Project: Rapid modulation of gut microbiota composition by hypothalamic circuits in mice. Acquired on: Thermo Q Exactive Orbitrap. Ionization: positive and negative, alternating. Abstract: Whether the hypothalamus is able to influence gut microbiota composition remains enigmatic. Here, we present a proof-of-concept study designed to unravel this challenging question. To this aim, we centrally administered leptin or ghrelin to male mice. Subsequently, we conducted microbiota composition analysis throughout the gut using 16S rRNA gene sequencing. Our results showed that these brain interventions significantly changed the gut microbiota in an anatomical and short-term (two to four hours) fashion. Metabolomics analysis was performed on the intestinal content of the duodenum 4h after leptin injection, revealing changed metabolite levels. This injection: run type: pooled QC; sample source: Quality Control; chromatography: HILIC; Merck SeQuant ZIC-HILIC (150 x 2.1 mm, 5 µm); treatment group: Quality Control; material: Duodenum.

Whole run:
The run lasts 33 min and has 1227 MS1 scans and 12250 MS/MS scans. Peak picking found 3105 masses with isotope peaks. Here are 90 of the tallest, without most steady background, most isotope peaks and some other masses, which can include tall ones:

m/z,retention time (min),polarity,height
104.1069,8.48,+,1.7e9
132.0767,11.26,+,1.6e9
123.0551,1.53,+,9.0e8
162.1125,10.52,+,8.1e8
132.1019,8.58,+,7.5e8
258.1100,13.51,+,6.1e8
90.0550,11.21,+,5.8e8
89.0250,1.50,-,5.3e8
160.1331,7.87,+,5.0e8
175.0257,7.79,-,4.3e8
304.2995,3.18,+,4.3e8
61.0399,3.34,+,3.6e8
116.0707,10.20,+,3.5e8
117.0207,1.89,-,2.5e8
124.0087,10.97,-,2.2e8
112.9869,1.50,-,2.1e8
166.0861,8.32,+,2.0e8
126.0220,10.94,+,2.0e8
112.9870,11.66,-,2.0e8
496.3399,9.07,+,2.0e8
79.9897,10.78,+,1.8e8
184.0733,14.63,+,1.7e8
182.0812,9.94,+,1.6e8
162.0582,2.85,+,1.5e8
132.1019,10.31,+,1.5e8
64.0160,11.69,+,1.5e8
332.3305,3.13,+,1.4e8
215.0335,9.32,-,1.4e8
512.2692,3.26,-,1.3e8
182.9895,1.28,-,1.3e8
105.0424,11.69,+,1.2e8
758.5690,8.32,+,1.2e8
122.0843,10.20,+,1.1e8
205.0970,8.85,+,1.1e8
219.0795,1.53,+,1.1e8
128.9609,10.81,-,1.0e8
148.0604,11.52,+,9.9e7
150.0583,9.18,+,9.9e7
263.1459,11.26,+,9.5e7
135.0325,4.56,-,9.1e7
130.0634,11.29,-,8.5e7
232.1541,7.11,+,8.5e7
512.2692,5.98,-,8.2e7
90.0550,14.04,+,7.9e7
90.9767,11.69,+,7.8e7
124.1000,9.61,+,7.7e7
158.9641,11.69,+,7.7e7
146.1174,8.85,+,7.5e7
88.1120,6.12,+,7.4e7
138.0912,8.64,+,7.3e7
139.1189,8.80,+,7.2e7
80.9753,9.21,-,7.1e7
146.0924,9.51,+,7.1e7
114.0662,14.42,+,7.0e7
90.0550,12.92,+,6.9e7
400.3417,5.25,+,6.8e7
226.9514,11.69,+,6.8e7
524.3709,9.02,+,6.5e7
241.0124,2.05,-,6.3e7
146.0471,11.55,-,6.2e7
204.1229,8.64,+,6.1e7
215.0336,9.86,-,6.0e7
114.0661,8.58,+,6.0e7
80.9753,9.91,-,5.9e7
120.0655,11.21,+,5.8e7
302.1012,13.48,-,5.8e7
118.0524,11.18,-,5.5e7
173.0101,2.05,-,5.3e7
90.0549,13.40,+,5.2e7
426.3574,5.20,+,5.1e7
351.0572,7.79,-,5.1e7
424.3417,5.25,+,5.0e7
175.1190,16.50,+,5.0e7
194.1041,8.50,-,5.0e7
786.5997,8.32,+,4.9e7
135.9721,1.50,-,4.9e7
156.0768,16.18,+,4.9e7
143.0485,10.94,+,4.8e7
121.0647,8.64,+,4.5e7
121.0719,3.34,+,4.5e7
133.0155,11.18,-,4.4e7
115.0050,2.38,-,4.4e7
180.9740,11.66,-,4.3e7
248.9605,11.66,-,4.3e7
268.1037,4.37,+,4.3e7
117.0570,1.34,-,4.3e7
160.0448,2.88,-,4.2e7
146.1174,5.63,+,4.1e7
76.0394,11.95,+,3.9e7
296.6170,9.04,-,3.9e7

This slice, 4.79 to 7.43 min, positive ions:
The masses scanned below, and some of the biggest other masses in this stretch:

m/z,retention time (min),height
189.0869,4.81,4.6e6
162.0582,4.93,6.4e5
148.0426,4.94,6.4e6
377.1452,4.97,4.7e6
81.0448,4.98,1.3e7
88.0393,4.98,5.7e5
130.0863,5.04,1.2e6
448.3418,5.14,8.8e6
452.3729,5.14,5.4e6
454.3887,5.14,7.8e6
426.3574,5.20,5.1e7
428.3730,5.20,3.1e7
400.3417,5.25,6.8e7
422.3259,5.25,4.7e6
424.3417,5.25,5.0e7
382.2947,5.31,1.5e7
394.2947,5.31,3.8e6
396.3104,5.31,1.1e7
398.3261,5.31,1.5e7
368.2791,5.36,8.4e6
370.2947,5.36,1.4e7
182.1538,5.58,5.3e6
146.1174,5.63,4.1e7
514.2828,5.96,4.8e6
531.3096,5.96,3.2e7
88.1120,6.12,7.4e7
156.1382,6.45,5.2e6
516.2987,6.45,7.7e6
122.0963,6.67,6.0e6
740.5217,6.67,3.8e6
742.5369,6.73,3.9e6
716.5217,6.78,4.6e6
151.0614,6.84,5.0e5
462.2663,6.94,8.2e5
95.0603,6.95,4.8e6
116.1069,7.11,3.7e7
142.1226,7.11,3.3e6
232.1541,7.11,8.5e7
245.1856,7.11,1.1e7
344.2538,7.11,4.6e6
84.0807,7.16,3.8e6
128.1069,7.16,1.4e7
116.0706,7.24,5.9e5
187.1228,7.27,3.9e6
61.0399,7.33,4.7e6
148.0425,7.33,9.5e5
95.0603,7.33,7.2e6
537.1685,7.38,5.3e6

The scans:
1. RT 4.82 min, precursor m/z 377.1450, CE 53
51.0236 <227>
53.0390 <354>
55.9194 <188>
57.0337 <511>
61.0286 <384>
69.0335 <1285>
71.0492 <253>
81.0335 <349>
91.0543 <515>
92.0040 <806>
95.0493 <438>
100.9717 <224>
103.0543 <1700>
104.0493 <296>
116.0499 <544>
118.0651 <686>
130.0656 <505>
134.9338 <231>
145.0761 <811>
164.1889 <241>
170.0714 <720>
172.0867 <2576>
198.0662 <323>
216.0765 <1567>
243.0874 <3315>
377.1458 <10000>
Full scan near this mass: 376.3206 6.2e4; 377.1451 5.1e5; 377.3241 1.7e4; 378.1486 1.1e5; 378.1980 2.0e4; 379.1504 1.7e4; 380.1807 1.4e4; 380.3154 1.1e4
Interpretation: Assigned product ions: 172.0867 C10H10N3+, 103.0543 C8H7+. Formula C17H20N4O6, ion [M+H]+. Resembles Riboflavin (c12nc(=O)[nH]c(=O)c-1nc1cc(C)c(C)cc1n2CC(O)C(O)C(O)CO) but not peak for peak; possibly an isomer.

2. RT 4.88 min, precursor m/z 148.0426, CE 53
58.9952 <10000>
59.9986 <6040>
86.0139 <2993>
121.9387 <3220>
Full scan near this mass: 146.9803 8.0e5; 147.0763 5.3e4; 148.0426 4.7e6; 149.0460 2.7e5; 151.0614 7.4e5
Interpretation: The ion is C5H10NO2S+. (p = 0.97)

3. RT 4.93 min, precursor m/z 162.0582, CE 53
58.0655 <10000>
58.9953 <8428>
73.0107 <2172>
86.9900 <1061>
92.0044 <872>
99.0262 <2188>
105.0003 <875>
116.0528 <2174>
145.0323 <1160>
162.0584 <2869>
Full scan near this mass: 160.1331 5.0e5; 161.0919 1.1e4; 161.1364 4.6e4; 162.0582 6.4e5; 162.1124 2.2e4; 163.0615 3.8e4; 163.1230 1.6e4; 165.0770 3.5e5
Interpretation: The ion is C6H12NO2S+. (p = 1.00)

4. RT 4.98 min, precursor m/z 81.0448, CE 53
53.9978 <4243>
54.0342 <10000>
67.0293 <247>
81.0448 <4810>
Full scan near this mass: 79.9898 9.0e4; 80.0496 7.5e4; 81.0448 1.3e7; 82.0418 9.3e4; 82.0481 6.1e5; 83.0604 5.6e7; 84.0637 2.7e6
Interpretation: Ion C4H5N2+, likely [M+H]+ of C4H4N2; structure open. (p = 0.90)

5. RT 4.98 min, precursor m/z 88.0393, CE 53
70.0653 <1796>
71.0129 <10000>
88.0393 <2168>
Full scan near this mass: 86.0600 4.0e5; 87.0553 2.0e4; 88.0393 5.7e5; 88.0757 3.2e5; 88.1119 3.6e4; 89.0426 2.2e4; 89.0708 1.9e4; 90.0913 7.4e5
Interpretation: The ion is C3H6NO2+. (p = 1.00)

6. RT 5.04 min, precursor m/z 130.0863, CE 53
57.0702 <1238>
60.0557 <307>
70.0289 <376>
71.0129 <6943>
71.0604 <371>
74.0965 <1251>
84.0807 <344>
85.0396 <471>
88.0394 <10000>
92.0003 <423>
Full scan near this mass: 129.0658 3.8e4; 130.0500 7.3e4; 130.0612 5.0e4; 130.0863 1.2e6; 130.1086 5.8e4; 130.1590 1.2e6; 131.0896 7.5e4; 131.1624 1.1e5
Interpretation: Assigned product ions: 88.0394 C3H6NO2+, 71.0129 C3H3O2+. Ion C6H12NO2+, likely [M+H]+ of C6H11NO2; structure open. (p = 0.95).
Candidates for C6H11NO2 [M+H]+, with the chance of each: CC(C)NC(=O)C=CO (in silico) 0.09; 3-propoxyprop-2-enamide, CCCOC=CC(N)=O 0.03; 3-hydroxy-N-propylprop-2-enamide, CCCNC(=O)C=CO 0.03; something else 0.85

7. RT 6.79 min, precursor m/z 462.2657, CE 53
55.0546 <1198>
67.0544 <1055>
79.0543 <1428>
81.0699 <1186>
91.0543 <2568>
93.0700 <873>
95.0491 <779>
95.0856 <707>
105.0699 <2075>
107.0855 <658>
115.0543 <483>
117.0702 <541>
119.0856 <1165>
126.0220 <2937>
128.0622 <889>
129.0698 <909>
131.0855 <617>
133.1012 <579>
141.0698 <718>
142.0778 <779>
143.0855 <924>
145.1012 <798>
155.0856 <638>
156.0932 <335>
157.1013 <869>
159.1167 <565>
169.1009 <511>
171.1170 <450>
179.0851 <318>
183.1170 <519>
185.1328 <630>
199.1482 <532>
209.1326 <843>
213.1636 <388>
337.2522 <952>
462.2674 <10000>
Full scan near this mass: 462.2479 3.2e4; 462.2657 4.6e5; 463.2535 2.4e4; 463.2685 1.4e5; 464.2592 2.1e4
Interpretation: Assigned product ions: 126.0220 C2H8NO3S+, 91.0543 C7H7+. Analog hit: (((7b)-7-hydroxy-24-oxocholan-24-yl)amino)ethanesulfonic acid | CC(CCC(=O)NCCS(=O)(=O)O)C1CCC2C3C(O)CC4CCCCC4(C)C3CCC12C | [M+H-H2O]+ | delta -4.0313 | -H4. That gives C26H40NO4S+. The link is tentative.

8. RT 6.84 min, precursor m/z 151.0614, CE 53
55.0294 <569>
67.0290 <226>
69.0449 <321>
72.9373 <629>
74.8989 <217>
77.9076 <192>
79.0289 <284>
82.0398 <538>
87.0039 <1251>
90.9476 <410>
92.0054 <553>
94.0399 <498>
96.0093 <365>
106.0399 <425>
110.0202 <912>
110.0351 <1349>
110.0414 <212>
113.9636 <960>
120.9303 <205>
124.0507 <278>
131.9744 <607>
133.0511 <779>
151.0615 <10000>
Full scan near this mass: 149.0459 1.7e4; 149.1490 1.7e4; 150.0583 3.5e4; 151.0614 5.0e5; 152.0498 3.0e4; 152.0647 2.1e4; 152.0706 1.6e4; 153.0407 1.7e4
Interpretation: Mass differences fit H2O to 133.0511, HCN to 124.0507, CH3NO to 106.0399. Peaks explained: 133.0511 C6H5N4+, 110.0351 C4H4N3O+, 106.0399 C5H4N3+, 94.0399 C4H4N3+, 82.0398 C3H4N3+, 55.0294 C2H3N2+. The ion is C6H7N4O+.

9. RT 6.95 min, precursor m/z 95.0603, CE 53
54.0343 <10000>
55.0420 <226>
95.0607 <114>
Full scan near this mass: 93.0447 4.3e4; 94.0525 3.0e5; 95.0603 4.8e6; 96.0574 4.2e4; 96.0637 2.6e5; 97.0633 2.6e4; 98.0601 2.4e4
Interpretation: The ion is C5H7N2+. Possibly formed in the source. (p = 1.00)

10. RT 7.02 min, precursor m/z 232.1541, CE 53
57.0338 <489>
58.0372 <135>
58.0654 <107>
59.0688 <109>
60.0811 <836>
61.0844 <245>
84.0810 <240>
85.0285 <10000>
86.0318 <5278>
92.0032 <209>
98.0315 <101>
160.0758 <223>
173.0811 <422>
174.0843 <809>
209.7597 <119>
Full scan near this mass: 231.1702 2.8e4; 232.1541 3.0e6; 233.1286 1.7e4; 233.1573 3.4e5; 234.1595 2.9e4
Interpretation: CAR 4:0, C11H21NO4, [M+H]+ (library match).

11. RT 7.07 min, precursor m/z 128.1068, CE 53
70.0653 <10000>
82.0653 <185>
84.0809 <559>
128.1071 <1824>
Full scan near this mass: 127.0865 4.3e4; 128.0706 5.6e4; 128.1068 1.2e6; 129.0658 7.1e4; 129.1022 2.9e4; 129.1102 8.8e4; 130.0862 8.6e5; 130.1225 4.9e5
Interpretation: Peaks explained: 84.0809 C5H10N+, 70.0653 C4H8N+. The ion is C7H14NO+. (p = 0.99)

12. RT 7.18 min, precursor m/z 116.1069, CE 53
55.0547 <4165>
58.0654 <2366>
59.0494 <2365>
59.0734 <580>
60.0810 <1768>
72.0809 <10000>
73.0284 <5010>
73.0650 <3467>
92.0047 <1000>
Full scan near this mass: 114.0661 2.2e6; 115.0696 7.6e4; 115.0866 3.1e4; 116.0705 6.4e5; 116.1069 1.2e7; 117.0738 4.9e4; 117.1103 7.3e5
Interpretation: Assigned product ions: 72.0809 C4H10N+, 55.0547 C4H7+. The ion is C6H14NO+. (p = 0.98)

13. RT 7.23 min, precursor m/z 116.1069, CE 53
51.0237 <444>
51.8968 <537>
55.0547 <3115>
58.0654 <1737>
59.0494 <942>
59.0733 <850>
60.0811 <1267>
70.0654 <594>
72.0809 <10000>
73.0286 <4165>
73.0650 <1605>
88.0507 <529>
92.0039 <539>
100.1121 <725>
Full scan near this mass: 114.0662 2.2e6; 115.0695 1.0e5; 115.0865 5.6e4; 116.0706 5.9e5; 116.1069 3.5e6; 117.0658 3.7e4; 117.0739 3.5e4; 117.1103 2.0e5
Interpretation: The ion is C6H14NO+. (p = 0.99)

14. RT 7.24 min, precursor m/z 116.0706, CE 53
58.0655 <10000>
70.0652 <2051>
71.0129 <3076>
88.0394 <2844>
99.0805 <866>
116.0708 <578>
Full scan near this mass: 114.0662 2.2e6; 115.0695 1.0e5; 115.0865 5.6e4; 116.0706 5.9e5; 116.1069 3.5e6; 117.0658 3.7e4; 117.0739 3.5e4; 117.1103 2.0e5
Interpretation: Fragments: 71.0129 C3H3O2+, 58.0655 C3H8N+. Ion C5H10NO2+, likely [M+H]+ of C5H9NO2; structure open. (p = 0.97)

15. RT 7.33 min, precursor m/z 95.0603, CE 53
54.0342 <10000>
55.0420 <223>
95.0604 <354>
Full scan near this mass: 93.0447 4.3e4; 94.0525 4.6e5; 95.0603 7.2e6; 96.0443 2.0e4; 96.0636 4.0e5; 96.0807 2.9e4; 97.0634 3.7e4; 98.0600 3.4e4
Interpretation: The ion is C5H7N2+. (p = 1.00)

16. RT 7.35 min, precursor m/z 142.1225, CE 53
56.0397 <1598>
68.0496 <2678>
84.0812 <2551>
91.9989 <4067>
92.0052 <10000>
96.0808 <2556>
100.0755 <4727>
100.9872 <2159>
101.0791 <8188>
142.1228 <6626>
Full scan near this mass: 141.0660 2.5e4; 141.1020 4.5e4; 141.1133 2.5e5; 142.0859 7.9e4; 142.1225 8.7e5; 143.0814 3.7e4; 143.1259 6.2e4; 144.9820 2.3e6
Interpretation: Mass differences fit C3H6 to 100.0755, C2H6O to 96.0808. Tentative composition C8H16NO+. Some main peaks are unassigned, so the spectrum may be mixed.

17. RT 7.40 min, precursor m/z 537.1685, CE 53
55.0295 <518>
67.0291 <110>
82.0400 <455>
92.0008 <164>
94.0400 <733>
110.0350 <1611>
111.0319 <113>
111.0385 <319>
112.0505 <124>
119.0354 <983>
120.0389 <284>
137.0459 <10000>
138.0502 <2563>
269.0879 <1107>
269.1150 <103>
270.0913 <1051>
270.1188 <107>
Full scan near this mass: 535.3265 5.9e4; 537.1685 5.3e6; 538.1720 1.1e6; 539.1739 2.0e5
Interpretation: Peaks explained: 137.0459 C5H5N4O+, 119.0354 C5H3N4+, 110.0350 C4H4N3O+, 94.0400 C4H4N3+. The ion is C20H25N8O10+. (p = 1.00) Likely class: Purine nucleosides.

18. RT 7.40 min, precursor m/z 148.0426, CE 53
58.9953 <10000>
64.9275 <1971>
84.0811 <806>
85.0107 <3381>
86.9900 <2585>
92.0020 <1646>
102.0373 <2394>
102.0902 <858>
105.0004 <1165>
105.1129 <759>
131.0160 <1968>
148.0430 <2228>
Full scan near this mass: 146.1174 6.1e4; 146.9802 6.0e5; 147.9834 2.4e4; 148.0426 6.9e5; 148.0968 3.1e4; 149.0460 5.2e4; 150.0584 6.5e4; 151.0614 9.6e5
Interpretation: Assigned ions: 86.9900 C3H3OS+, 85.0107 C4H5S+, 58.9953 C2H3S+. The ion is C5H10NO2S+. (p = 1.00) Likely class: Carboxylic acids and derivatives.

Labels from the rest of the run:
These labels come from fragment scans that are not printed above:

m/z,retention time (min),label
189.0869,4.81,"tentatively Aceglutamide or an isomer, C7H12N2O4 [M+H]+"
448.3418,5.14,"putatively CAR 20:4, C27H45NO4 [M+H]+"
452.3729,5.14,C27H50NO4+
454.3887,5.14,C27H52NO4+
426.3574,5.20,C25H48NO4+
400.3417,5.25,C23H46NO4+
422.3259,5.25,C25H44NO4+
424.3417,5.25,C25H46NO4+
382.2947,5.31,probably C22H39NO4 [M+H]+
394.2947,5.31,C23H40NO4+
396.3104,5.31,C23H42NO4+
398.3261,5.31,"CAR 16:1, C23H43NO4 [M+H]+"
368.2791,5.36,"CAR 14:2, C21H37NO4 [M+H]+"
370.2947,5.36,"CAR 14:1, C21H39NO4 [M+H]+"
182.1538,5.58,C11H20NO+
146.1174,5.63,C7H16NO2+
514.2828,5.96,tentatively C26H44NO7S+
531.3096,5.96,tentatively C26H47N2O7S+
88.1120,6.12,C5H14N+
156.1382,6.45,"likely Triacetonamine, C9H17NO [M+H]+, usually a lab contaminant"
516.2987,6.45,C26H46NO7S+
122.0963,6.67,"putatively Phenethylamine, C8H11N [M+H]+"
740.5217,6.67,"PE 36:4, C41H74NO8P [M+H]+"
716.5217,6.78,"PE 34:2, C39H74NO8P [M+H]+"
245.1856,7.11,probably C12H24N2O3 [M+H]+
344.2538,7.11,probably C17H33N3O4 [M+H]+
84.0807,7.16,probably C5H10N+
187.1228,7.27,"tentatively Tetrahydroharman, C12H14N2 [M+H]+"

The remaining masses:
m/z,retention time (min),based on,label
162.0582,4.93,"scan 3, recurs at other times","C6H12NO2S+ (perhaps background, or a peak's tail)"
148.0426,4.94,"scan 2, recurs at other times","C5H10NO2S+ (perhaps background, or a peak's tail)"
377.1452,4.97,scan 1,"tentatively Riboflavin or an isomer, C17H20N4O6 [M+H]+"
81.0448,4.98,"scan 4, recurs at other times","probably C4H4N2 [M+H]+ (perhaps background, or a peak's tail)"
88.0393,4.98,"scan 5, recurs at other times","C3H6NO2+ (perhaps background, or a peak's tail)"
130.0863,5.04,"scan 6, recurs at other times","probably C6H11NO2 [M+H]+ (perhaps background, or a peak's tail)"
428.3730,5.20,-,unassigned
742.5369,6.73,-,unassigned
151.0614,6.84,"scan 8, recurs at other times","probably C6H7N4O+ (perhaps background, or a peak's tail)"
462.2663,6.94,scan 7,C26H40NO4S+
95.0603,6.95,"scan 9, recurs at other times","C5H7N2+ (perhaps background, or a peak's tail)"
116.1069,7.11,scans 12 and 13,C6H14NO+
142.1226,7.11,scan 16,tentatively C8H16NO+ (the spectrum may be mixed)
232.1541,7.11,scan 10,"putatively CAR 4:0, C11H21NO4 [M+H]+"
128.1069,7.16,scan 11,C7H14NO+
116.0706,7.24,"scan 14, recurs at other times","probably C5H9NO2 [M+H]+ (perhaps background, or a peak's tail)"
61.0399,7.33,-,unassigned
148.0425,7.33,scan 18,C5H10NO2S+
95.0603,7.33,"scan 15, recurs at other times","C5H7N2+ (perhaps background, or a peak's tail)"
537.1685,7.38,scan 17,C20H25N8O10+